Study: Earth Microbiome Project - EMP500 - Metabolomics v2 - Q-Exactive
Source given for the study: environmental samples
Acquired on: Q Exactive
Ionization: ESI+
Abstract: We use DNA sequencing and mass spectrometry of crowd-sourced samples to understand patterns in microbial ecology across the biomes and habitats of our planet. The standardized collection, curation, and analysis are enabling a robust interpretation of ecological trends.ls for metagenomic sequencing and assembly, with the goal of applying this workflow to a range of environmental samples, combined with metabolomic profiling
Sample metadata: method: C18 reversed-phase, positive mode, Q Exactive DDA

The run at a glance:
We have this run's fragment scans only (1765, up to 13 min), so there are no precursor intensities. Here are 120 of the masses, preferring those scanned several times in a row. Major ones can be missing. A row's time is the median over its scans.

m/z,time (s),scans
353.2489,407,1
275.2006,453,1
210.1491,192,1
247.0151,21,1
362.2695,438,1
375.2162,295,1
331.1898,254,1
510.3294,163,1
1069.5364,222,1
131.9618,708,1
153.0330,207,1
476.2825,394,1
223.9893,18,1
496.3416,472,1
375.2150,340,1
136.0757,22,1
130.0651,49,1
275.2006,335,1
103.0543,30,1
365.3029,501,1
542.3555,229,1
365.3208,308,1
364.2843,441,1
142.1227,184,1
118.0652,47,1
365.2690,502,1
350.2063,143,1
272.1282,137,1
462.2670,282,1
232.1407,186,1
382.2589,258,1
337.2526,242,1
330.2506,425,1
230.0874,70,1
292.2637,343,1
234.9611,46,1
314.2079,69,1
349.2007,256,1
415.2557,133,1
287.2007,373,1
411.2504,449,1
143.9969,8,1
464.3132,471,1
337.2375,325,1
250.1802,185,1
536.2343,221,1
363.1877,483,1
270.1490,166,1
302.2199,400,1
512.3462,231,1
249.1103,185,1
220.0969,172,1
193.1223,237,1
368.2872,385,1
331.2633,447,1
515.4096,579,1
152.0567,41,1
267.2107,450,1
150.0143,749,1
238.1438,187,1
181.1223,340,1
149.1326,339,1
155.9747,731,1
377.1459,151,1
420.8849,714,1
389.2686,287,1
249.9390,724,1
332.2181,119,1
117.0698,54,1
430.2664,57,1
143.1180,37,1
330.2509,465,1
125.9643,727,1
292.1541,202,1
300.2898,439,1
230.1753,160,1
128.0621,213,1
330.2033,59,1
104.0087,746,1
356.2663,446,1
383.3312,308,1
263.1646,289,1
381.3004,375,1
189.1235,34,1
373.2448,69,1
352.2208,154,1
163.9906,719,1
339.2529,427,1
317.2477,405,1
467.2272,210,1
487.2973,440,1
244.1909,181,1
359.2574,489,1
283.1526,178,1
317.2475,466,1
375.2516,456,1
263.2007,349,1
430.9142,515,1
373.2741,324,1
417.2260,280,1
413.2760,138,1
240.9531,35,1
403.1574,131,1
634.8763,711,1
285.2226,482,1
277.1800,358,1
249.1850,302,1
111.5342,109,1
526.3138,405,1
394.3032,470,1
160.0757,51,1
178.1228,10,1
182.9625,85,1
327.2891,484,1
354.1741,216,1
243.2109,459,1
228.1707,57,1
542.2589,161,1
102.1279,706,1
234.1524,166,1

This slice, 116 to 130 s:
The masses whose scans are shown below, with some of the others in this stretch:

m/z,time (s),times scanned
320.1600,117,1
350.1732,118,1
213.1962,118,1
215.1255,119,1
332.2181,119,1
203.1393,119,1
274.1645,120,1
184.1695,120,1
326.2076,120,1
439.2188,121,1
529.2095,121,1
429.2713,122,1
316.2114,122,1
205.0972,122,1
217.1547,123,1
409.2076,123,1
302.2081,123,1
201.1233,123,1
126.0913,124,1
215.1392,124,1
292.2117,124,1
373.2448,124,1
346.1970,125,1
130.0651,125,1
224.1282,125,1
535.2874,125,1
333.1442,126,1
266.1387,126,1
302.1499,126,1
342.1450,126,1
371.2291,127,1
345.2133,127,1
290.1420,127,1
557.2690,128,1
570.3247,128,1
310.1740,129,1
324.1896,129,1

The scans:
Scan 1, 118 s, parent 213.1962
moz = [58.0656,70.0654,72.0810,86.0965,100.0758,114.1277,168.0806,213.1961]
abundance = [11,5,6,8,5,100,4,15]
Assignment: The ion is C12H25N2O+.
Peak formulas, by exact mass: 58.0656 C3H8N+; 70.0654 C4H8N+; 72.0810 C4H10N+; 86.0965 C5H12N+; 100.0758 C5H10NO+; 114.1277 C7H16N+ (C5H9NO lost); 213.1961 C12H25N2O+ (precursor)

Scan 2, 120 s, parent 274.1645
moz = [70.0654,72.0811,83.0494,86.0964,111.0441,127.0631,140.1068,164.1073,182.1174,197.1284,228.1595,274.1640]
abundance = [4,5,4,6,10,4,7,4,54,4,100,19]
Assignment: C13H24NO5+; most likely C13H23NO5 as [M+H]+. No structure assigned. Class: Carboxylic acids and derivatives.
Peak formulas, by exact mass: 70.0654 C4H8N+; 72.0811 C4H10N+; 83.0494 C5H7O+; 86.0964 C5H12N+; 111.0441 C6H7O2+; 140.1068 C8H14NO+; 164.1073 C10H14NO+; 182.1174 C10H16NO2+ (C3H8O3 lost); 228.1595 C12H22NO3+ (CH2O2 lost); 274.1640 C13H24NO5+ (precursor)

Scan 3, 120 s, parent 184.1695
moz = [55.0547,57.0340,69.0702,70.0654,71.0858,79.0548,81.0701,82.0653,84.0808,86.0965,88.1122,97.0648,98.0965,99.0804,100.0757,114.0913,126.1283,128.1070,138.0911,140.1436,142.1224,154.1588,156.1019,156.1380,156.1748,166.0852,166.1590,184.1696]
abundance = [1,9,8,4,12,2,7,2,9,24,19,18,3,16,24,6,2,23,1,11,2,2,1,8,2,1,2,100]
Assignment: The ion is C11H22NO+.
Peak formulas, by exact mass: 55.0547 C4H7+; 57.0340 C3H5O+; 69.0702 C5H9+; 70.0654 C4H8N+; 71.0858 C5H11+; 79.0548 C6H7+; 81.0701 C6H9+; 82.0653 C5H8N+; 84.0808 C5H10N+; 86.0965 C5H12N+ (C6H10O lost); 88.1122 C5H14N+ (C6H8O lost); 97.0648 C6H9O+ (C5H13N lost); 98.0965 C6H12N+ (C5H10O lost); 99.0804 C6H11O+ (C5H11N lost); 100.0757 C5H10NO+ (C6H12 lost); 114.0913 C6H12NO+ (C5H10 lost); 126.1283 C8H16N+ (C3H6O lost); 128.1070 C7H14NO+ (C4H8 lost); 140.1436 C9H18N+ (C2H4O lost); 142.1224 C8H16NO+ (C3H6 lost); 154.1588 C10H20N+ (CH2O lost); 156.1380 C9H18NO+ (C2H4 lost); 156.1748 C10H22N+ (CO lost); 166.1590 C11H20N+ (H2O lost); 184.1696 C11H22NO+ (precursor)

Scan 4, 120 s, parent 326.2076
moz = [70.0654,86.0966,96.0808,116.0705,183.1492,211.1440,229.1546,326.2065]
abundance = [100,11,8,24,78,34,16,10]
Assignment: C16H28N3O4+; most likely C16H27N3O4 as [M+H]+. No structure assigned.
Peak formulas, by exact mass: 70.0654 C4H8N+; 86.0966 C5H12N+; 96.0808 C6H10N+; 116.0705 C5H10NO2+; 183.1492 C10H19N2O+; 211.1440 C11H19N2O2+; 229.1546 C11H21N2O3+ (C5H7NO lost); 326.2065 C16H28N3O4+ (precursor)
Structure candidates for C16H27N3O4 [M+H]+, most likely first: Pro-Leu-Pro, CC(C)CC(NC(=O)C1CCCN1)C(=O)N1CCCC1C(=O)O: 0.21; Pro-Ile-Pro, CCC(C)C(NC(=O)C1CCCN1)C(=O)N1CCCC1C(=O)O: 0.18; not listed: 0.61

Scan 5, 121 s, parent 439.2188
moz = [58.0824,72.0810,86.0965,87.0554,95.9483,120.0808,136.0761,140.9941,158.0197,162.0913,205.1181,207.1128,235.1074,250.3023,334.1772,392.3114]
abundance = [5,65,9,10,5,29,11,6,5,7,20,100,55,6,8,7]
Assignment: Tentative composition C20H31N4O7+.
Peak formulas, by exact mass: 72.0810 C4H10N+; 86.0965 C5H12N+; 87.0554 C3H7N2O+; 120.0808 C8H10N+; 136.0761 C8H10NO+; 140.9941 C4HN2O4+; 158.0197 C4H4N3O4+; 162.0913 C10H12NO+; 205.1181 C8H17N2O4+; 207.1128 C11H15N2O2+; 235.1074 C12H15N2O3+

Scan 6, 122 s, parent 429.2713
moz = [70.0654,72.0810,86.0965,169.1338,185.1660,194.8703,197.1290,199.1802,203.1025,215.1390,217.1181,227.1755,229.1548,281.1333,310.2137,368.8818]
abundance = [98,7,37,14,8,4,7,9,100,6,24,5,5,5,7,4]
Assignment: C20H37N4O6+; most likely C20H36N4O6 as [M+H]+. No structure assigned. Class: Polypeptides.
Peak formulas, by exact mass: 70.0654 C4H8N+; 72.0810 C4H10N+; 86.0965 C5H12N+; 169.1338 C9H17N2O+; 197.1290 C10H17N2O2+; 199.1802 C11H23N2O+; 203.1025 C8H15N2O4+; 215.1390 C10H19N2O3+; 217.1181 C9H17N2O4+; 227.1755 C12H23N2O2+; 229.1548 C11H21N2O3+

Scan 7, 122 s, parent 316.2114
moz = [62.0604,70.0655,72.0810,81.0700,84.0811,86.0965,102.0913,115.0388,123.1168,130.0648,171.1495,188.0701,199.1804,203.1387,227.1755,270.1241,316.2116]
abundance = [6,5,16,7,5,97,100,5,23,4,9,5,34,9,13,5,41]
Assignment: C16H30NO5+; most likely C16H29NO5 as [M+H]+. No structure assigned.
Peak formulas, by exact mass: 62.0604 C2H8NO+; 70.0655 C4H8N+; 72.0810 C4H10N+; 81.0700 C6H9+; 84.0811 C5H10N+; 86.0965 C5H12N+; 102.0913 C5H12NO+; 115.0388 C5H7O3+; 123.1168 C9H15+; 130.0648 C9H8N+; 316.2116 C16H30NO5+ (precursor)
Structure candidates for C16H29NO5 [M+H]+, most likely first: COC(=O)CCC(=O)OCCN1C(C)(C)CC(O)CC1(C)C: 0.10; CC1(C)CC(OC(=O)CCCC(=O)O)CC(C)(C)N1CCO (in silico): 0.04; COC(=O)CCC(=O)OC1CC(C)(C)N(CCO)C(C)(C)C1 (in silico): 0.04; not listed: 0.82

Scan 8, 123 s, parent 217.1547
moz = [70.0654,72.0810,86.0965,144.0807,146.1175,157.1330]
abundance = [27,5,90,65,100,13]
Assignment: C10H21N2O3+; most likely C10H20N2O3 as [M+H]+. No structure assigned. Class: Carboxylic acids and derivatives.
Peak formulas, by exact mass: 70.0654 C4H8N+; 72.0810 C4H10N+; 86.0965 C5H12N+; 146.1175 C7H16NO2+ (C3H5NO lost); 157.1330 C8H17N2O+ (C2H4O2 lost)

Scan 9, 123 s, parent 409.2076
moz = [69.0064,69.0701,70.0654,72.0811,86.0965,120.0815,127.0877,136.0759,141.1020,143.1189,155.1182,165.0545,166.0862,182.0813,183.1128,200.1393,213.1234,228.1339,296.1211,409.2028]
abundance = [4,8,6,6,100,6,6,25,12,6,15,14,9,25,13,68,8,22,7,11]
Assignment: [M+H]+ of C19H28N4O6; a weak lead is Asn-Ile-Tyr, CCC(C)C(NC(=O)C(N)CC(N)=O)C(=O)NC(Cc1ccc(O)cc1)C(=O)O or something close to it.
Peak formulas, by exact mass: 69.0701 C5H9+; 70.0654 C4H8N+; 72.0811 C4H10N+; 86.0965 C5H12N+; 120.0815 C8H10N+; 136.0759 C8H10NO+; 141.1020 C7H13N2O+; 155.1182 C8H15N2O+; 165.0545 C9H9O3+; 166.0862 C9H12NO2+; 182.0813 C9H12NO3+; 183.1128 C9H15N2O2+; 200.1393 C9H18N3O2+; 213.1234 C10H17N2O3+; 228.1339 C10H18N3O3+
Structure candidates for C19H28N4O6 [M+H]+, most likely first: Asn-Ile-Tyr, CCC(C)C(NC(=O)C(N)CC(N)=O)C(=O)NC(Cc1ccc(O)cc1)C(=O)O: 0.17; Asn-Leu-Tyr, CC(C)CC(NC(=O)C(N)CC(N)=O)C(=O)NC(Cc1ccc(O)cc1)C(=O)O: 0.04; Ile-Asn-Tyr, CCC(C)C(N)C(=O)NC(CC(N)=O)C(=O)NC(Cc1ccc(O)cc1)C(=O)O: 0.04; not listed: 0.75

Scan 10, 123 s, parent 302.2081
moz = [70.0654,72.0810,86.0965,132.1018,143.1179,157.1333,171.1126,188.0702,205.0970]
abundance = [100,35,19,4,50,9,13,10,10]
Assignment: C14H28N3O4+; most likely C14H27N3O4 as [M+H]+. No structure assigned.
Peak formulas, by exact mass: 70.0654 C4H8N+; 72.0810 C4H10N+; 86.0965 C5H12N+; 132.1018 C6H14NO2+; 143.1179 C7H15N2O+; 157.1333 C8H17N2O+; 171.1126 C8H15N2O2+
Structure candidates for C14H27N3O4 [M+H]+, most likely first: Ala-Val-Ile, CCC(C)C(NC(=O)C(NC(=O)C(C)N)C(C)C)C(=O)O: 0.17; Ala-Val-Leu, CC(C)CC(NC(=O)C(NC(=O)C(C)N)C(C)C)C(=O)O: 0.12; not listed: 0.71

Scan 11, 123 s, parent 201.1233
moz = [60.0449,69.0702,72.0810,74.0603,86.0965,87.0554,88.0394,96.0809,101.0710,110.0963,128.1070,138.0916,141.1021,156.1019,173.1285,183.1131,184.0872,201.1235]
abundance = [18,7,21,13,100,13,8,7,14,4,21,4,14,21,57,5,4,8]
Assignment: The ion is C9H17N2O3+.
Peak formulas, by exact mass: 60.0449 C2H6NO+; 69.0702 C5H9+; 72.0810 C4H10N+; 74.0603 C3H8NO+; 86.0965 C5H12N+; 87.0554 C3H7N2O+; 88.0394 C3H6NO2+; 96.0809 C6H10N+; 101.0710 C4H9N2O+; 110.0963 C7H12N+ (C2H5NO3 lost); 128.1070 C7H14NO+ (C2H3NO2 lost); 138.0916 C8H12NO+ (CH5NO2 lost); 141.1021 C7H13N2O+ (C2H4O2 lost); 156.1019 C8H14NO2+ (CH3NO lost); 173.1285 C8H17N2O2+ (CO lost); 183.1131 C9H15N2O2+ (H2O lost); 201.1235 C9H17N2O3+ (precursor)

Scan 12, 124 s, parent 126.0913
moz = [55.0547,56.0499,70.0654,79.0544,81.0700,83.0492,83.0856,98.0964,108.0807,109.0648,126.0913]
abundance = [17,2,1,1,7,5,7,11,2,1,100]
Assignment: The ion is C7H12NO+.
Peak formulas, by exact mass: 55.0547 C4H7+ (C3H5NO lost); 56.0499 C3H6N+ (C4H6O lost); 70.0654 C4H8N+ (C3H4O lost); 79.0544 C6H7+ (CH5NO lost); 81.0700 C6H9+ (CH3NO lost); 83.0492 C5H7O+ (C2H5N lost); 83.0856 C6H11+ (HNCO lost); 98.0964 C6H12N+ (CO lost); 108.0807 C7H10N+ (H2O lost); 109.0648 C7H9O+ (NH3 lost); 126.0913 C7H12NO+ (precursor)

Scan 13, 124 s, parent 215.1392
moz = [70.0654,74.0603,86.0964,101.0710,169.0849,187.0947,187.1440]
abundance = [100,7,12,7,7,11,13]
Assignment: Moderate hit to H-Pro-Val-OH, CC(C)C(NC(=O)C1CCCN1)C(=O)O; C10H18N2O3 as [M+H]+. The formula is firmer than the structure.
Peak formulas, by exact mass: 70.0654 C4H8N+; 74.0603 C3H8NO+; 86.0964 C5H12N+; 187.1440 C9H19N2O2+ (CO lost)

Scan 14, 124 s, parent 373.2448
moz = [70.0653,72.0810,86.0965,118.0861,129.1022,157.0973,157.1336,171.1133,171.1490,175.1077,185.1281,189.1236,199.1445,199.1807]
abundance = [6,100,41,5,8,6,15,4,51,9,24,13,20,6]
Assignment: C17H33N4O5+; most likely C17H32N4O5 as [M+H]+. No structure assigned. Class: Polypeptides.
Peak formulas, by exact mass: 70.0653 C4H8N+; 72.0810 C4H10N+; 86.0965 C5H12N+; 118.0861 C5H12NO2+; 129.1022 C6H13N2O+; 157.0973 C7H13N2O2+; 157.1336 C8H17N2O+; 171.1133 C8H15N2O2+; 171.1490 C9H19N2O+; 175.1077 C7H15N2O3+; 185.1281 C9H17N2O2+; 189.1236 C8H17N2O3+; 199.1445 C10H19N2O2+; 199.1807 C11H23N2O+

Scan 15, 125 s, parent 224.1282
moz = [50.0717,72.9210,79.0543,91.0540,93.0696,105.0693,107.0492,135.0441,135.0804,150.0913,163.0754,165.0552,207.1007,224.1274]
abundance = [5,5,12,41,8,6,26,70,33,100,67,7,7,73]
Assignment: The ion is C12H18NO3+.
Peak formulas, by exact mass: 79.0543 C6H7+; 91.0540 C7H7+; 93.0696 C7H9+; 105.0693 C8H9+; 107.0492 C7H7O+; 135.0441 C8H7O2+ (C4H11NO lost); 135.0804 C9H11O+ (C3H7NO2 lost); 150.0913 C9H12NO+ (C3H6O2 lost); 163.0754 C10H11O2+ (C2H7NO lost); 165.0552 C9H9O3+ (C3H9N lost); 207.1007 C12H15O3+ (NH3 lost); 224.1274 C12H18NO3+ (precursor)

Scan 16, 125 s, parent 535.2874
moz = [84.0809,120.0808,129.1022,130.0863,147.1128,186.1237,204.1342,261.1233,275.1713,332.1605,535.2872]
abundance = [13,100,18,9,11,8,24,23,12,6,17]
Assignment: C25H39N6O7+; most likely C25H38N6O7 as [M+H]+. No structure assigned. Class: Polypeptides.
Peak formulas, by exact mass: 84.0809 C5H10N+; 120.0808 C8H10N+; 129.1022 C6H13N2O+; 130.0863 C6H12NO2+; 147.1128 C6H15N2O2+; 186.1237 C8H16N3O2+; 204.1342 C8H18N3O3+; 261.1233 C14H17N2O3+; 275.1713 C11H23N4O4+; 332.1605 C17H22N3O4+; 535.2872 C25H39N6O7+ (precursor)
Structure candidates for C25H38N6O7 [M+H]+, most likely first: CC(=O)NC(C)C(=O)NC(Cc1ccccc1)C(=O)NC(C)C(=O)NCC(=O)NC(CCCCN)C(=O)O (in silico): 0.20; not listed: 0.80

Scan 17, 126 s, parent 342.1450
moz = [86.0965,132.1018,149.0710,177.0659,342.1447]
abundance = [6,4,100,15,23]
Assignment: Tentative composition C18H20N3O4+.
Peak formulas, by exact mass: 86.0965 C5H12N+; 132.1018 C6H14NO2+; 149.0710 C8H9N2O+; 177.0659 C9H9N2O2+; 342.1447 C18H20N3O4+ (precursor)

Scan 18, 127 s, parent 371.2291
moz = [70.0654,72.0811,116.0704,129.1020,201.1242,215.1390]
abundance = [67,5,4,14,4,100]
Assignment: C17H31N4O5+; most likely C17H30N4O5 as [M+H]+. No structure assigned. Class: Polypeptides.
Peak formulas, by exact mass: 70.0654 C4H8N+; 72.0811 C4H10N+; 116.0704 C5H10NO2+; 129.1020 C6H13N2O+; 201.1242 C9H17N2O3+; 215.1390 C10H19N2O3+
Structure candidates for C17H30N4O5 [M+H]+, most likely first: CC(C)C(NC(=O)C1CCCN1C(=O)C(NC(=O)CN)C(C)C)C(=O)O (in silico): 0.21; not listed: 0.79

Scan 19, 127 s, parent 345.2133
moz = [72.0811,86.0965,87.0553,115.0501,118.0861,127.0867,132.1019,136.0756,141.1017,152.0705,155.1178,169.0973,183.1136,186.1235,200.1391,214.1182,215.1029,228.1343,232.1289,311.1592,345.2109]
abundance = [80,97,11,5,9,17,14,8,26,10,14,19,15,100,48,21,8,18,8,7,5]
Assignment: C15H29N4O5+; most likely C15H28N4O5 as [M+H]+. No structure assigned.
Peak formulas, by exact mass: 72.0811 C4H10N+; 86.0965 C5H12N+; 87.0553 C3H7N2O+; 115.0501 C4H7N2O2+; 118.0861 C5H12NO2+; 127.0867 C6H11N2O+; 132.1019 C6H14NO2+; 136.0756 C8H10NO+; 141.1017 C7H13N2O+; 152.0705 C8H10NO2+; 155.1178 C8H15N2O+; 169.0973 C8H13N2O2+; 183.1136 C9H15N2O2+; 186.1235 C8H16N3O2+; 200.1391 C9H18N3O2+; 214.1182 C9H16N3O3+; 215.1029 C9H15N2O4+; 228.1343 C10H18N3O3+; 232.1289 C9H18N3O4+; 345.2109 C15H29N4O5+ (precursor)
Structure candidates for C15H28N4O5 [M+H]+, most likely first: Asn-Val-Ile, CCC(C)C(NC(=O)C(NC(=O)C(N)CC(N)=O)C(C)C)C(=O)O: 0.11; Asn-Val-Leu, CC(C)CC(NC(=O)C(NC(=O)C(N)CC(N)=O)C(C)C)C(=O)O: 0.05; not listed: 0.84

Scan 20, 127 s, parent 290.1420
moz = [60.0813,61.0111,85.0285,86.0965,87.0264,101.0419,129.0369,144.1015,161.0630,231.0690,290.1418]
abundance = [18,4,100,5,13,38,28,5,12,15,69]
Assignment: The ion is C13H24NO4S+. Class: Fatty Acyls.
Peak formulas, by exact mass: 60.0813 C3H10N+; 61.0111 C2H5S+; 85.0285 C4H5O2+; 86.0965 C5H12N+; 87.0264 C4H7S+; 101.0419 C5H9S+; 129.0369 C6H9OS+; 144.1015 C7H14NO2+; 161.0630 C7H13O2S+; 231.0690 C10H15O4S+ (C3H9N lost); 290.1418 C13H24NO4S+ (precursor)
Structure candidates for C13H23NO4S [M+H]+, most likely first: C[N+](C)(C)CC(CC(=O)[O-])OC(=O)CC1(CS)CC1 (in silico): 0.14; CC(=S)C(C)CC(=O)OC(CC(=O)[O-])C[N+](C)(C)C: 0.08; not listed: 0.78

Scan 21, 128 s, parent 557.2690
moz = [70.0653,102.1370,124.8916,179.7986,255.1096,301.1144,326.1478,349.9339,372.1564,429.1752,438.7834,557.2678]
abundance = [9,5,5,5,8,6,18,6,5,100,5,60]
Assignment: Comes out with scan 16, and together they fit one molecule, C25H38N6O7, as [M+H]+ there and [M+Na]+ here. The ion is then C25H38N6NaO7+.
Peak formulas, by exact mass: 70.0653 C4H8N+; 301.1144 C11H17N4O6+; 326.1478 C16H21N3NaO3+; 429.1752 C19H26N4NaO6+; 557.2678 C25H38N6NaO7+ (precursor)
Structure candidates for C25H38N6O7 [M+Na]+, most likely first: CC(NC(=O)C(Cc1ccc(O)cc1)NC(=O)C1CCCN1)C(=O)NCC(=O)NC(CCCCN)C(=O)O (in silico): 0.18; not listed: 0.82

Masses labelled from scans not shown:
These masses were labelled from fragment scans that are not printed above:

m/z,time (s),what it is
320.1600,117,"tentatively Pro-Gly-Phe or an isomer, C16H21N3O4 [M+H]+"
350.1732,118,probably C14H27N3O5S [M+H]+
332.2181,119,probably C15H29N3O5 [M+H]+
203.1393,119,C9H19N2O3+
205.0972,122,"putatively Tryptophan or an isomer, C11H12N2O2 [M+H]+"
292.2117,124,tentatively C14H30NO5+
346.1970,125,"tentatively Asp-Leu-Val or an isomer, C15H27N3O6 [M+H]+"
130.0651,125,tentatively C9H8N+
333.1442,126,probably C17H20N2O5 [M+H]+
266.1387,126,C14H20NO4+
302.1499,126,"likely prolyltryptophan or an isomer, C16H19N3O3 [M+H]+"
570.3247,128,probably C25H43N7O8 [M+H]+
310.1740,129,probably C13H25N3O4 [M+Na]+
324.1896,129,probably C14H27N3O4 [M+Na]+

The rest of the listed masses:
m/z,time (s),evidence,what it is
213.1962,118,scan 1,C12H25N2O+
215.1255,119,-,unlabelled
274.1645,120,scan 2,probably C13H23NO5 [M+H]+
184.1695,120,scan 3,C11H22NO+
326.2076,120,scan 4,probably C16H27N3O4 [M+H]+
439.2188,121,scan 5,tentatively C20H31N4O7+
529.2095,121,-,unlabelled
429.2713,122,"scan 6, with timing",probably [2M+H]+ of the molecule that gives 215.1392 (tentatively H-Pro-Val-OH or an isomer)
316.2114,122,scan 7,probably C16H29NO5 [M+H]+
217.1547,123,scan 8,probably C10H20N2O3 [M+H]+
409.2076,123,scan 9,"tentatively Asn-Ile-Tyr or an isomer, C19H28N4O6 [M+H]+"
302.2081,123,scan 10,probably C14H27N3O4 [M+H]+
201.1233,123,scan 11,C9H17N2O3+
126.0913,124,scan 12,C7H12NO+
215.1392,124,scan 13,"tentatively H-Pro-Val-OH or an isomer, C10H18N2O3 [M+H]+"
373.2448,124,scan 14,probably C17H32N4O5 [M+H]+
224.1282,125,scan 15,C12H18NO3+
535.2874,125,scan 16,probably C25H38N6O7 [M+H]+
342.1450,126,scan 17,tentatively C18H20N3O4+
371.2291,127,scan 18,probably C17H30N4O5 [M+H]+
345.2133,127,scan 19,probably C15H28N4O5 [M+H]+
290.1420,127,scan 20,C13H24NO4S+
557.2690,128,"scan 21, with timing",probably [M+Na]+ of the molecule that gives 535.2874 (C25H38N6O7)

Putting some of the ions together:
- At 124 s, 2 masses probably come from one molecule, tentatively H-Pro-Val-OH or an isomer (C10H18N2O3): 215.1392 [M+H]+ and 429.2713 [2M+H]+.
- At 125 s, 2 masses probably come from one molecule, C25H38N6O7: 535.2874 [M+H]+ and 557.2690 [M+Na]+.